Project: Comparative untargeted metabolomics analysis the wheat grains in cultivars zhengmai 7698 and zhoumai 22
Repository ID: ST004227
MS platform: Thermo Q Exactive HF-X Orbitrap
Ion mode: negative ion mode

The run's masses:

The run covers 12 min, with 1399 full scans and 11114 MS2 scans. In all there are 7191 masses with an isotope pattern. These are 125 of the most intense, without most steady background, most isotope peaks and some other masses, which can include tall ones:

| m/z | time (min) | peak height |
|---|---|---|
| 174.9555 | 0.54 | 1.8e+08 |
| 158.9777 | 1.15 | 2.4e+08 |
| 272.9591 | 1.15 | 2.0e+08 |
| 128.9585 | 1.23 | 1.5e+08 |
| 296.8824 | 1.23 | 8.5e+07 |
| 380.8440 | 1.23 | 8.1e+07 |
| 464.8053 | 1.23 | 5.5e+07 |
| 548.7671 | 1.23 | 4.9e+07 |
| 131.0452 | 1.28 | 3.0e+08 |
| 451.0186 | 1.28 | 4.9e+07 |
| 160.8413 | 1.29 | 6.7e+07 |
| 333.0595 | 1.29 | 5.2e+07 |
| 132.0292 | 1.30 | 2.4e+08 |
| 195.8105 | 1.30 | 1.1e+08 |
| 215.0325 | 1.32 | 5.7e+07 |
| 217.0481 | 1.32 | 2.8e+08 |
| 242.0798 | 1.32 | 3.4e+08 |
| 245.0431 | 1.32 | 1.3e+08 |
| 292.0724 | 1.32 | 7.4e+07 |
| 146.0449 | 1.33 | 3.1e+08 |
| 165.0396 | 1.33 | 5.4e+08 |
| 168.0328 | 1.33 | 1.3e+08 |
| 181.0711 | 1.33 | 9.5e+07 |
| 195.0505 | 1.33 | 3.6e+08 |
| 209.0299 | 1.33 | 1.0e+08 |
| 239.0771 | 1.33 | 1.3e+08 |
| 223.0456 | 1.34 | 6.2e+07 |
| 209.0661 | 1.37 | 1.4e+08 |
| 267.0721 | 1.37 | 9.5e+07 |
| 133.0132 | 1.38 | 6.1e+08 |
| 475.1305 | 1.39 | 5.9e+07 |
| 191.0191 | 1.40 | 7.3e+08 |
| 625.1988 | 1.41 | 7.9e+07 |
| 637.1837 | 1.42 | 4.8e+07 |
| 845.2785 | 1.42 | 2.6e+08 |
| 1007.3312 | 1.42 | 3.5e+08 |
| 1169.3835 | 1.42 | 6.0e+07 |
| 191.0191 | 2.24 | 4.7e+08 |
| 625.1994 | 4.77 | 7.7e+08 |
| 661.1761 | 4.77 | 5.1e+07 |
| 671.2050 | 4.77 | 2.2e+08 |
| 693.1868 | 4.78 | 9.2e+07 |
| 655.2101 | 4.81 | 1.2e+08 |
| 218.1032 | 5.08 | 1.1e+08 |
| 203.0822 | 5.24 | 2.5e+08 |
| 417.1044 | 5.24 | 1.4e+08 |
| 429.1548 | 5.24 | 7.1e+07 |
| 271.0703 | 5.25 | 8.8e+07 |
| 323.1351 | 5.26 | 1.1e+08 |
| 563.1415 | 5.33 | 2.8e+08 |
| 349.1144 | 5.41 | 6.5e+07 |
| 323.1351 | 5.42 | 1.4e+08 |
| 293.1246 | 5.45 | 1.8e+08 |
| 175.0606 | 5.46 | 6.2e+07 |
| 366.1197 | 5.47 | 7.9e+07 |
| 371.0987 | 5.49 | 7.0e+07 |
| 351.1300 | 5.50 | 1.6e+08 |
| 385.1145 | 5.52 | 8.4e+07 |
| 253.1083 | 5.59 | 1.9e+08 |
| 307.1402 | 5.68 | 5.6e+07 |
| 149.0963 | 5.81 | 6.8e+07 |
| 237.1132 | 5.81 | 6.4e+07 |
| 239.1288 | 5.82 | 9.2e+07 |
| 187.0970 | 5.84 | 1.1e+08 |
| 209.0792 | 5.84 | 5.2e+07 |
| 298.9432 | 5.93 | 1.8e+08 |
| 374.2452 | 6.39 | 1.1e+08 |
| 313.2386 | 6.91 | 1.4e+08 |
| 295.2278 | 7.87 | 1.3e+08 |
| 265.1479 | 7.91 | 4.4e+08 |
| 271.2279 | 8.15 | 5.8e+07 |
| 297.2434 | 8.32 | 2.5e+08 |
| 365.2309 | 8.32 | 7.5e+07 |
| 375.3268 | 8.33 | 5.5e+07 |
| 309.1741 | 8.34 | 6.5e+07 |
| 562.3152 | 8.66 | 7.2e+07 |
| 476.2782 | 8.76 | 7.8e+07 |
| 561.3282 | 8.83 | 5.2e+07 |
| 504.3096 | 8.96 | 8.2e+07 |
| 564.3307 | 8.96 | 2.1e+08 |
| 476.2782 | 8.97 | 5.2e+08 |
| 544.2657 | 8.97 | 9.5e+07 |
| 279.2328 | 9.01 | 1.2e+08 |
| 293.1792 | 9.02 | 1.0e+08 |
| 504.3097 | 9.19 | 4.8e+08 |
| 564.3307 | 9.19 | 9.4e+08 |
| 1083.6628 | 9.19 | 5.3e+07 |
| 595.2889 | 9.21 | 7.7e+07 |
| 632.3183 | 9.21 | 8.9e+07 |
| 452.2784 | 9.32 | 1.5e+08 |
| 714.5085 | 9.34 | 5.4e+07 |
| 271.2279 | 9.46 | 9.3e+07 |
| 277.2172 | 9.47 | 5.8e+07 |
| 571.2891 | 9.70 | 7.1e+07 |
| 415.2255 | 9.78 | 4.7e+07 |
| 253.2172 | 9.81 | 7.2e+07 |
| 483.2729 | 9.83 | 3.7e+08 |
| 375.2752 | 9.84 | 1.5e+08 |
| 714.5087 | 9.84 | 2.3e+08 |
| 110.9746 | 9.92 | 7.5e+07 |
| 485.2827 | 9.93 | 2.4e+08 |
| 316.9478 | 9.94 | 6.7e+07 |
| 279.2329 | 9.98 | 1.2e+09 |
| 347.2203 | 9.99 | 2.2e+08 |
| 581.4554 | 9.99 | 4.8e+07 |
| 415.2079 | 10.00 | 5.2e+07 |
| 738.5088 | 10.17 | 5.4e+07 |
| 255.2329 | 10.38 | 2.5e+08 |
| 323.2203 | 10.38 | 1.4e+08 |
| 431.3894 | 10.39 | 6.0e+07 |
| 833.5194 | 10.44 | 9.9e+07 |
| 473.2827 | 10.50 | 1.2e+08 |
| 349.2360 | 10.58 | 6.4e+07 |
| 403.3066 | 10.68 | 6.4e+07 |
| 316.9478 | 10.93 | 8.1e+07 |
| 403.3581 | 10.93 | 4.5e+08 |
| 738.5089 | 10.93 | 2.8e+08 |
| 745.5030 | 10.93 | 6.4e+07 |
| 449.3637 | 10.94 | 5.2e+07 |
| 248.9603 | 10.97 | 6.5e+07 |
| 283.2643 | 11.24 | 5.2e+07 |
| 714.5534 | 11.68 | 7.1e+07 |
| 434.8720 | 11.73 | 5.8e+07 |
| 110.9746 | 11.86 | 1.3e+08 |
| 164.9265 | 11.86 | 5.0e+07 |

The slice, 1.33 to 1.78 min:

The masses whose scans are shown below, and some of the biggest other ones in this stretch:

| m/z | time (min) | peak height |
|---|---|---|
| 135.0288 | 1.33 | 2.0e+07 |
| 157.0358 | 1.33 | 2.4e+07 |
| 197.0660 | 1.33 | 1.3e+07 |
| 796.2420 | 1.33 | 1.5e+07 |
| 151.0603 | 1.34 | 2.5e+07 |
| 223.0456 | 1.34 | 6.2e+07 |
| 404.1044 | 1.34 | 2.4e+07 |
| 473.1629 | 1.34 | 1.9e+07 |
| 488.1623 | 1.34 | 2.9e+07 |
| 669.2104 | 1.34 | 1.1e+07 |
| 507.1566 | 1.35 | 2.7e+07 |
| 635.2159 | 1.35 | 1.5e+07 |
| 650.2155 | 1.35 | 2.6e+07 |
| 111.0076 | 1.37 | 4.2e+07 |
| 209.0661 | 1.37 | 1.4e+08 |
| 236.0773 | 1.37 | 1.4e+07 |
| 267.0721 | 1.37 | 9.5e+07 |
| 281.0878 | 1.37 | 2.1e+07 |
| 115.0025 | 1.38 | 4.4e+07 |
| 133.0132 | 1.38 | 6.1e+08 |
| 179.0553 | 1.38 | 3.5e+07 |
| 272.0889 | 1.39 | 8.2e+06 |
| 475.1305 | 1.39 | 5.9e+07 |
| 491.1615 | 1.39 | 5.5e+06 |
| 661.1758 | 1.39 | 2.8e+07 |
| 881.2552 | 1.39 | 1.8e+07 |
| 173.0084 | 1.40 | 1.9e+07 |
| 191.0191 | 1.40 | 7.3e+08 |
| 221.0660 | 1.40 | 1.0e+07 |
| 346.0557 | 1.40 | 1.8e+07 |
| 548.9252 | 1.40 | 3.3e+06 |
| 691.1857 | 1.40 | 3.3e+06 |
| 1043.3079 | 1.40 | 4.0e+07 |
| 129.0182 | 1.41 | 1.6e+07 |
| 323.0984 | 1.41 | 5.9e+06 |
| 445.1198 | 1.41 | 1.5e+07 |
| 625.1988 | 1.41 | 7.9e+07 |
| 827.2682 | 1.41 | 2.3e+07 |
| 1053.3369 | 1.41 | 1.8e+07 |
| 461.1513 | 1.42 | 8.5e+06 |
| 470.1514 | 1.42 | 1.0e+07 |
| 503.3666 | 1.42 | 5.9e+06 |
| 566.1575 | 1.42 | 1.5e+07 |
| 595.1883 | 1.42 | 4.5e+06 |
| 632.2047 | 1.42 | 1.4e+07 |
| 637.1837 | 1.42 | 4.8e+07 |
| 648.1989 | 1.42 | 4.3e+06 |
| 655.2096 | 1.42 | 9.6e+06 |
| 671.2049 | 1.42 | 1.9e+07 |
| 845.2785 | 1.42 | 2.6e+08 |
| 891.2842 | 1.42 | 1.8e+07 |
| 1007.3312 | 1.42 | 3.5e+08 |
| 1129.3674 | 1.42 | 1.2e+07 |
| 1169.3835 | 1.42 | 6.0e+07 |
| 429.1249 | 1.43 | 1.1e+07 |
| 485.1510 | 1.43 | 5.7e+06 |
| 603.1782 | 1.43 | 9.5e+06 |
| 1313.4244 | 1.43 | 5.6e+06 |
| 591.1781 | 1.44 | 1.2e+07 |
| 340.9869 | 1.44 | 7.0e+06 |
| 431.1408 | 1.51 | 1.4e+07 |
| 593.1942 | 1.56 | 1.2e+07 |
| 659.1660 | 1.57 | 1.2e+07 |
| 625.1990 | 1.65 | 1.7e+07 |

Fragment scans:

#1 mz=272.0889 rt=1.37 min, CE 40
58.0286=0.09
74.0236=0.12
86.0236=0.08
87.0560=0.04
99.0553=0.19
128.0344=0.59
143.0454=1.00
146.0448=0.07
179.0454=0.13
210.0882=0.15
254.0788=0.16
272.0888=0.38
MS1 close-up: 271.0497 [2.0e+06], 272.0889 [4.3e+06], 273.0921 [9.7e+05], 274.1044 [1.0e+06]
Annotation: The ion is C10H14N3O6-. Likely class: Carboxylic acids and derivatives.
Fragment ions: 58.0286: C2H4NO-; 74.0236: C2H4NO2-; 86.0236: C3H4NO2-; 87.0560: C3H7N2O-; 99.0553: C4H7N2O-; 128.0344: C5H6NO3-; 143.0454: C5H7N2O3-; 146.0448: C5H8NO4-; 179.0454: C8H7N2O3- loss of C2H7NO3; 272.0888: precursor

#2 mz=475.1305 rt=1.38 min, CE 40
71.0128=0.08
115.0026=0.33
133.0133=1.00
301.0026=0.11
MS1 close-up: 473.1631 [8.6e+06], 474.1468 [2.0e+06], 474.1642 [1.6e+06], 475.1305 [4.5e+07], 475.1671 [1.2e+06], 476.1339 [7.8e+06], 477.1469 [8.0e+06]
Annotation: Tentative composition C16H27O16-.
Fragment ions: 71.0128: C3H3O2-; 115.0026: C4H3O4-; 133.0133: C4H5O5-

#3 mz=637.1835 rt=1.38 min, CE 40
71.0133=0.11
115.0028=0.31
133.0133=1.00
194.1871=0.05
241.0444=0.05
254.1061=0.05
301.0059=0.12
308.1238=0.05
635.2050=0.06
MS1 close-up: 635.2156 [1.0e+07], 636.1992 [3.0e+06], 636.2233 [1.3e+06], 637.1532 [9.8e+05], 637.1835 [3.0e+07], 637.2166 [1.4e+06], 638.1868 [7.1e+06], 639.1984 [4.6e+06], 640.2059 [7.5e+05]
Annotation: Tentative composition C22H37O21-. Another ion of the same compound would help confirm this.
Fragment ions: 71.0133: C3H3O2-; 115.0028: C4H3O4-; 133.0133: C4H5O5-

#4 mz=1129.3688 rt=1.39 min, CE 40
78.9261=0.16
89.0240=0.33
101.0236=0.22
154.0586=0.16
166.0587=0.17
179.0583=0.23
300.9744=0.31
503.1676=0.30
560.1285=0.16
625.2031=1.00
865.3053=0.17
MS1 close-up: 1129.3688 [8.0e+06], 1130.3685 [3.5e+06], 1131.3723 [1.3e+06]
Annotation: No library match. Formula: undetermined.

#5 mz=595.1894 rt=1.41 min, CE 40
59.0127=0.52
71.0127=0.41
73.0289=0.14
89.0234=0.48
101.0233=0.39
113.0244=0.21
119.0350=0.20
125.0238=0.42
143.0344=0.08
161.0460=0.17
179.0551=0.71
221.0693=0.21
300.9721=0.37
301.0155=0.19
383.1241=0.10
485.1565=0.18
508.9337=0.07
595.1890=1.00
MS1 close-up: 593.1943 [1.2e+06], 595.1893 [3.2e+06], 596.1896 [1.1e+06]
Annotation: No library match. Formula: undetermined.

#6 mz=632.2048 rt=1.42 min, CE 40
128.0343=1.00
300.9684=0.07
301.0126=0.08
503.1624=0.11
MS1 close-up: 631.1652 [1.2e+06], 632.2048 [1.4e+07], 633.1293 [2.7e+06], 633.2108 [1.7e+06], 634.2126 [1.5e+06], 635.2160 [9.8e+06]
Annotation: C23H38NO19- fits the precursor's mass; [M-H]- of C23H39NO19. Structure not assigned.
Fragment ions: 128.0343: C5H6NO3-; 503.1624: C21H29NO13-•

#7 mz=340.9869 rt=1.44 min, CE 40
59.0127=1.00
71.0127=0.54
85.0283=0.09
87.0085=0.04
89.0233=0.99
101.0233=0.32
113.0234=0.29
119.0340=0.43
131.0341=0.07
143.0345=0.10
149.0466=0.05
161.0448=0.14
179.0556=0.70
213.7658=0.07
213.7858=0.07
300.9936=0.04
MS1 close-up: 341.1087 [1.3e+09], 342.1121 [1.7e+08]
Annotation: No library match. Formula: undetermined.

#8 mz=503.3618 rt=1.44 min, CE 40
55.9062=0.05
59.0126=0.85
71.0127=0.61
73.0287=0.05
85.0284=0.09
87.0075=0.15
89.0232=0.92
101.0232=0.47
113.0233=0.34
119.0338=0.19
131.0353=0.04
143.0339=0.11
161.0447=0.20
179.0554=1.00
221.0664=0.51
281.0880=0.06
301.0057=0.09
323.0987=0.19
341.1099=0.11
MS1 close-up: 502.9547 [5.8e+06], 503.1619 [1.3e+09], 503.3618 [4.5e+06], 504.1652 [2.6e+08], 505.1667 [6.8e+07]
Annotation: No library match. Candidate ion formulas, none certain: C28H47N4O4- 0.10. The spectrum may be mixed.

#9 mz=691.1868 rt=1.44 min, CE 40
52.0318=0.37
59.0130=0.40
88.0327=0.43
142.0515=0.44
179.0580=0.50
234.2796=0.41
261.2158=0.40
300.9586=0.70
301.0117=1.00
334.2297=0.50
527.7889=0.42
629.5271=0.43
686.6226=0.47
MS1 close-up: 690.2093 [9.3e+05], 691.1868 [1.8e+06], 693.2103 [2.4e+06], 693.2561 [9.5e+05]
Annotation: Tentative composition C26H40ClO19-. Another ion of the same compound would help confirm this.

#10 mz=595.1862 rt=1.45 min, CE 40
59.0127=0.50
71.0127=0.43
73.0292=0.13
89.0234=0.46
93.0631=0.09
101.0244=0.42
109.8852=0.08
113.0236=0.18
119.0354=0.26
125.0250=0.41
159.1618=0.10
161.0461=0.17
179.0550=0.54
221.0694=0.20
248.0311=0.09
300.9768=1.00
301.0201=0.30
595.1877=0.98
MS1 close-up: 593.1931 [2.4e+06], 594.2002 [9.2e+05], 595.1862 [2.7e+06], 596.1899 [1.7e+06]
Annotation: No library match. Formula: undetermined.

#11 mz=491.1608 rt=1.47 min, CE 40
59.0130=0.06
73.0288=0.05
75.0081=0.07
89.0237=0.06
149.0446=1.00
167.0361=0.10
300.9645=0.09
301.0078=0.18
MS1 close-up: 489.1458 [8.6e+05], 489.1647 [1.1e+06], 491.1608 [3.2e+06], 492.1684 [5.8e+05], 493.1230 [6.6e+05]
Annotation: Tentative composition C17H31O16-. This scan alone may not settle the call.
Fragment ions: 59.0130: C2H3O2-; 73.0288: C3H5O2-; 75.0081: C2H3O3-; 89.0237: C3H5O3-; 149.0446: C5H9O5-

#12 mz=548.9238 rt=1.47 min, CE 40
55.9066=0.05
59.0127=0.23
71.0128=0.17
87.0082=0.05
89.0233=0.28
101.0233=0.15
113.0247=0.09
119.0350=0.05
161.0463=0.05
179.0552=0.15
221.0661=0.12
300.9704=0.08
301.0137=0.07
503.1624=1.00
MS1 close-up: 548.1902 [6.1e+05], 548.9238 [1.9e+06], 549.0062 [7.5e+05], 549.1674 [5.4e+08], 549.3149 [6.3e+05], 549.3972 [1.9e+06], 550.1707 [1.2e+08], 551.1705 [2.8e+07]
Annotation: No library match. Formula: undetermined. The spectrum may be mixed.

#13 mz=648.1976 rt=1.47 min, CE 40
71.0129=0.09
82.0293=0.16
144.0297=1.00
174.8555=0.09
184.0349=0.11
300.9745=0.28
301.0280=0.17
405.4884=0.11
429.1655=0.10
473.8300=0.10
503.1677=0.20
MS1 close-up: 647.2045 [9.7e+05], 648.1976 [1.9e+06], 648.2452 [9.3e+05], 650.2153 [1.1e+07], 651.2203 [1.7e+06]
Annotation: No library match. Formula: undetermined.

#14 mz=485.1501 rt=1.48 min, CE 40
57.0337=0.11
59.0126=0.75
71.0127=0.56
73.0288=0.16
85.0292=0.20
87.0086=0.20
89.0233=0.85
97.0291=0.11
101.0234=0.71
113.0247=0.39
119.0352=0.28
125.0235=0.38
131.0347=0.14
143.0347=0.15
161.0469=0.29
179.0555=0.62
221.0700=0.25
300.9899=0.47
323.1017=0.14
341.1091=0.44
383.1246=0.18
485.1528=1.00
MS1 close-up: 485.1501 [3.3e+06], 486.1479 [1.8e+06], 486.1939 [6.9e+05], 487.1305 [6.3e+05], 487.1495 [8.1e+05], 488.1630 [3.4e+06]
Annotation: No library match. Candidate ion formulas, none certain: C23H25N4O6S- 0.27.

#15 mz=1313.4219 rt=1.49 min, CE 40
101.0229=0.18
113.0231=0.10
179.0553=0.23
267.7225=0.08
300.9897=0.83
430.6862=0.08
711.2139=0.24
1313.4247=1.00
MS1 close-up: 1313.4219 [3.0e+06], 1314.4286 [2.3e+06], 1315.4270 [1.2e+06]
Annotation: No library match. Formula: undetermined.

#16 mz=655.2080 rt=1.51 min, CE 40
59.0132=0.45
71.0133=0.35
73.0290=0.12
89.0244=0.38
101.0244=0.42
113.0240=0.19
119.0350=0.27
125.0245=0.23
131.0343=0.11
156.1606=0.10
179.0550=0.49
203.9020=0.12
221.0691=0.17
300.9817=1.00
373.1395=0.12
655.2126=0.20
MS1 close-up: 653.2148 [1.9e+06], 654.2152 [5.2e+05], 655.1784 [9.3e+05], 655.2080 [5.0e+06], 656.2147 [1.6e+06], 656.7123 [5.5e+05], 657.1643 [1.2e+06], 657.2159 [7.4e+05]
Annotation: Tentative composition C26H39O19-.
Fragment ions: 59.0132: C2H3O2-; 71.0133: C3H3O2-; 73.0290: C3H5O2-; 89.0244: C3H5O3-; 101.0244: C4H5O3-; 113.0240: C5H5O3-; 119.0350: C4H7O4-; 131.0343: C5H7O4-; 179.0550: C6H11O6-

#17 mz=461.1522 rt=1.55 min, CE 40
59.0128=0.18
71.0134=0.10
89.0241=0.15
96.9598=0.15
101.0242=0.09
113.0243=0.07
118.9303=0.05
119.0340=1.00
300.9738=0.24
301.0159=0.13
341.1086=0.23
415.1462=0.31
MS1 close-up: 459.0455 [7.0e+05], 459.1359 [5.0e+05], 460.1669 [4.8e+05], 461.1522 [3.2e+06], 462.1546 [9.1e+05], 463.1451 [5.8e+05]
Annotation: Tentative composition C16H29O15-.
Fragment ions: 59.0128: C2H3O2-; 71.0134: C3H3O2-; 89.0241: C3H5O3-; 101.0242: C4H5O3-; 113.0243: C5H5O3-; 119.0340: C4H7O4-

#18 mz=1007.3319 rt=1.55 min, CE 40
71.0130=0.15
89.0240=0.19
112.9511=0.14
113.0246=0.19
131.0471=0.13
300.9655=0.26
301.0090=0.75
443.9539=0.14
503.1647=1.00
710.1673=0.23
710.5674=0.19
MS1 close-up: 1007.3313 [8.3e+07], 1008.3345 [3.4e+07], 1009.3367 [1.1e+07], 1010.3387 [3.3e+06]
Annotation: The ion at 503.1647 would be the monomer if this is a proton-bound dimer. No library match. Formula: undetermined.

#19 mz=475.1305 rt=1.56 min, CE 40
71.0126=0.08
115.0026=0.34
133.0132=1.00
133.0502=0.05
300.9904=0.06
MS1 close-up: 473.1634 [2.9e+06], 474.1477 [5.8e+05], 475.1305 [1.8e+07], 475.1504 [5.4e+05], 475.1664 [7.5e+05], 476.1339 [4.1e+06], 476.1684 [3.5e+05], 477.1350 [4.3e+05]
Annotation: Tentative composition C16H27O16-.
Fragment ions: 71.0126: C3H3O2-; 115.0026: C4H3O4-; 133.0132: C4H5O5-; 133.0502: C5H9O4-

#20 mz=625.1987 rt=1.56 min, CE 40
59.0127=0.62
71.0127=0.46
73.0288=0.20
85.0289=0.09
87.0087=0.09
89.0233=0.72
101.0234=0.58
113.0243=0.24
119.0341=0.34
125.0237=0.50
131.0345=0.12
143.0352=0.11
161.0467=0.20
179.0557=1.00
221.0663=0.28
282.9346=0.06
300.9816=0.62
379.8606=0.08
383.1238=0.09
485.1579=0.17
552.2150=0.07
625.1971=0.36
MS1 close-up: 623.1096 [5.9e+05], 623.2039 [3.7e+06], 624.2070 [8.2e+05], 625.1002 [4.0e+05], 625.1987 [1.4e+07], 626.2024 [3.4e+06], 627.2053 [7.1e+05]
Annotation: Tentatively COc1ccc(OC2OC(COC3OC(COC4OC(CO)C(O)C(O)C4O)C(O)C(O)C3O)C(O)C(O)C2O)cc1O or a related isomer (C25H38O18, [M-H]-).
Fragment ions: 59.0127: C2H3O2-; 71.0127: C3H3O2-; 73.0288: C3H5O2-; 85.0289: C4H5O2-; 87.0087: C3H3O3-; 89.0233: C3H5O3-; 101.0234: C4H5O3-; 113.0243: C5H5O3-; 119.0341: C4H7O4-; 125.0237: C6H5O3-; 131.0345: C5H7O4-; 179.0557: C6H11O6-; 625.1971: precursor

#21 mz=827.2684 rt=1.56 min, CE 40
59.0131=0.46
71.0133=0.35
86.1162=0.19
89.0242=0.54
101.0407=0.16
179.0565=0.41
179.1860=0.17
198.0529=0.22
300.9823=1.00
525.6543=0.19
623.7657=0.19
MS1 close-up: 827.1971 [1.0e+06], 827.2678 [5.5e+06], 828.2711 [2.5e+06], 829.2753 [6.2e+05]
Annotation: Tentatively 1F-Fructofuranosylnystose, OCC1OC(OC2(COC3(COC4(COC5(CO)OC(CO)C(O)C5O)OC(CO)C(O)C4O)OC(CO)C(O)C3O)OC(CO)C(O)C2O)C(O)C(O)C1O or a related isomer (C30H52O26, [M-H]-). Likely class: Organooxygen compounds.
Fragment ions: 59.0131: C2H3O2-; 71.0133: C3H3O2-; 89.0242: C3H5O3-

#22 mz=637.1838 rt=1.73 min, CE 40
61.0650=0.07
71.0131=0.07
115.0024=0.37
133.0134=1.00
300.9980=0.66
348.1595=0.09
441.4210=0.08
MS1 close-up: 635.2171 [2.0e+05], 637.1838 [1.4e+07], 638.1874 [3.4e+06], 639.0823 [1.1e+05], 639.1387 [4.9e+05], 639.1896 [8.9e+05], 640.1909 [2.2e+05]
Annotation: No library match. Candidate ion formulas, none certain: C35H29N2O10- 0.17; C23H33N4O17- 0.09.

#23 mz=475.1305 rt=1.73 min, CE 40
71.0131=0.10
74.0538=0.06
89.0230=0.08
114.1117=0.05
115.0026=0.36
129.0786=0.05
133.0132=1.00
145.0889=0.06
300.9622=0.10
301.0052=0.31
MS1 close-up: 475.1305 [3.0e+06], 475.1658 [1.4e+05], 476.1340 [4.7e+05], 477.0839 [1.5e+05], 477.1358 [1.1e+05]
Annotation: Tentative composition C16H27O16-.
Fragment ions: 71.0131: C3H3O2-; 89.0230: C3H5O3-; 115.0026: C4H3O4-; 133.0132: C4H5O5-

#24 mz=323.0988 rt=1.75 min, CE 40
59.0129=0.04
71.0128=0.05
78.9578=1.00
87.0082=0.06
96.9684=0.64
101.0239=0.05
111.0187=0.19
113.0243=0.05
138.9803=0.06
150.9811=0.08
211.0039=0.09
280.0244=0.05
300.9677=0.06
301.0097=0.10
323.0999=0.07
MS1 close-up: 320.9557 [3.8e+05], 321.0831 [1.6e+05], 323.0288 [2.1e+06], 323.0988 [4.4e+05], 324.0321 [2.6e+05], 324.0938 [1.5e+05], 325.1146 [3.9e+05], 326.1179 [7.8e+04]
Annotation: Tentative composition C12H19O10-. Another ion of the same compound would help confirm this. Some main peaks are unassigned, so the spectrum may be mixed. The spectrum may be mixed.

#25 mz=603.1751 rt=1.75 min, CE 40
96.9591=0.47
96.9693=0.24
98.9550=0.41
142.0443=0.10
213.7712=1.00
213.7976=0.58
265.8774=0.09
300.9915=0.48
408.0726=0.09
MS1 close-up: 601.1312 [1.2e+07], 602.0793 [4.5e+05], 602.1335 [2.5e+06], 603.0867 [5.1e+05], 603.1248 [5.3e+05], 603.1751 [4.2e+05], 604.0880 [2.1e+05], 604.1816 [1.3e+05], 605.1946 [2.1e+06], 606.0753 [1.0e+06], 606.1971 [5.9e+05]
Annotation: Tentative composition C22H35O19-. This scan alone may not settle the call. Some main peaks are unassigned, so the spectrum may be mixed. The spectrum may be mixed.

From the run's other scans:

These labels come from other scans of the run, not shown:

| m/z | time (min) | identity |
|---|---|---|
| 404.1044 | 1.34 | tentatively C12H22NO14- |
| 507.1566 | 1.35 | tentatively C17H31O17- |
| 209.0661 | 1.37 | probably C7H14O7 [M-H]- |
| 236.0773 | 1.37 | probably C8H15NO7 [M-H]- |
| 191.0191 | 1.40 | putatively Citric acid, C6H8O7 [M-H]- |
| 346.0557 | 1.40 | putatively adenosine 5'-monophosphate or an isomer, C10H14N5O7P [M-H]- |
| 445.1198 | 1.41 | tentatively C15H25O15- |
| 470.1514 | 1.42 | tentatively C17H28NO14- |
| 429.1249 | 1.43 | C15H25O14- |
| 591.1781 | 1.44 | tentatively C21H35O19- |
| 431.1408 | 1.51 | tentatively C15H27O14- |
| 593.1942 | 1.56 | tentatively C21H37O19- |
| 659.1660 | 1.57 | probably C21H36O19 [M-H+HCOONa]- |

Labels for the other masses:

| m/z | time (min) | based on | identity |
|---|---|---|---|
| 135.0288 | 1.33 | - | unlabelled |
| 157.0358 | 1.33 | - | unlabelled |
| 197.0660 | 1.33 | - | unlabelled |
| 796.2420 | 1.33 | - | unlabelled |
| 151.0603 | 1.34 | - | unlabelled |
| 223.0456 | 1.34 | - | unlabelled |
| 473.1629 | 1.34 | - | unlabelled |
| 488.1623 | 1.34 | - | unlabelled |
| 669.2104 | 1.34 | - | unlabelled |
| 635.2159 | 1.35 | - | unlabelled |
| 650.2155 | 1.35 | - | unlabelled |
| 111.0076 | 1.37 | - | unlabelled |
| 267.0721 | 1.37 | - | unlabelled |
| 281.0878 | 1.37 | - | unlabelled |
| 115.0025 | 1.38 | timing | probably an in-source fragment of the molecule that gives 475.1305 (tentatively C16H27O16-) |
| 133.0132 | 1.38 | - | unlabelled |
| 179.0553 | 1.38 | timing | probably an in-source fragment of the molecule that gives 625.1988 (C25H38O18) |
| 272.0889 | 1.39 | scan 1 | C10H14N3O6- |
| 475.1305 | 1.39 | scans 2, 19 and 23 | tentatively C16H27O16- |
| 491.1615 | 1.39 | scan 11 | tentatively C17H31O16- |
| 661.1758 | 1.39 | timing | probably [M+Cl]- of the molecule that gives 625.1988 (C25H38O18) |
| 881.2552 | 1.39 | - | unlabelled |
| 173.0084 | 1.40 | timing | probably [M-H-H2O]- of the molecule that gives 191.0191 (putatively Citric acid) |
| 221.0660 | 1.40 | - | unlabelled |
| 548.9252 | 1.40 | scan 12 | unlabelled |
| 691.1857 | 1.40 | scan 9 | tentatively C26H40ClO19- |
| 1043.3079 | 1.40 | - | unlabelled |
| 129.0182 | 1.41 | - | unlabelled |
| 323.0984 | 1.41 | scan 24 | tentatively C12H19O10- (the spectrum may be mixed) |
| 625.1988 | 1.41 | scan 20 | tentatively COc1ccc(OC2OC(COC3OC(COC4OC(CO)C(O)C(O)C4O)C(O)C(O)C3O)C(O)C(O)C2O)cc1O or an isomer, C25H38O18 [M-H]- |
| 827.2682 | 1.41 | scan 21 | tentatively 1F-Fructofuranosylnystose or an isomer, C30H52O26 [M-H]- |
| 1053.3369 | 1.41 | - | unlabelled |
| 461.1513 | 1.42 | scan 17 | tentatively C16H29O15- |
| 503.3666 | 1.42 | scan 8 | unlabelled |
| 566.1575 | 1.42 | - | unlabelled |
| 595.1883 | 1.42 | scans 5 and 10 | unlabelled |
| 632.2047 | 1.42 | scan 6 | probably C23H39NO19 [M-H]- |
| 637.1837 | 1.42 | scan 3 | tentatively C22H37O21- |
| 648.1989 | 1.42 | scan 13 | unlabelled |
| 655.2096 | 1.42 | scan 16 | tentatively C26H39O19- |
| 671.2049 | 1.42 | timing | probably [M+HCOO]- of the molecule that gives 625.1988 (C25H38O18) |
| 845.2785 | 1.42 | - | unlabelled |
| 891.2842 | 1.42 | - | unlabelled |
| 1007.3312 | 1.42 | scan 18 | unlabelled |
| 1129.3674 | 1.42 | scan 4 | unlabelled |
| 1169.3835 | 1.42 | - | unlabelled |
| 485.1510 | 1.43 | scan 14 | unlabelled |
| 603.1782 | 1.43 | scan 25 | tentatively C22H35O19- (the spectrum may be mixed) |
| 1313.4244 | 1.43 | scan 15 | unlabelled |
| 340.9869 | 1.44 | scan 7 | unlabelled |
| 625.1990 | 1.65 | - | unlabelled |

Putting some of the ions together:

- At 1.40 min, 2 masses probably come from one molecule, putatively Citric acid (C6H8O7): 191.0191 [M-H]- and 173.0084 [M-H-H2O]-.
- At 1.41 min, 4 masses probably come from one molecule, tentatively COc1ccc(OC2OC(COC3OC(COC4OC(CO)C(O)C(O)C4O)C(O)C(O)C3O)C(O)C(O)C2O)cc1O or an isomer (C25H38O18): 625.1988 [M-H]-, 671.2049 [M+HCOO]-, 661.1758 [M+Cl]- and 179.0553 fragment.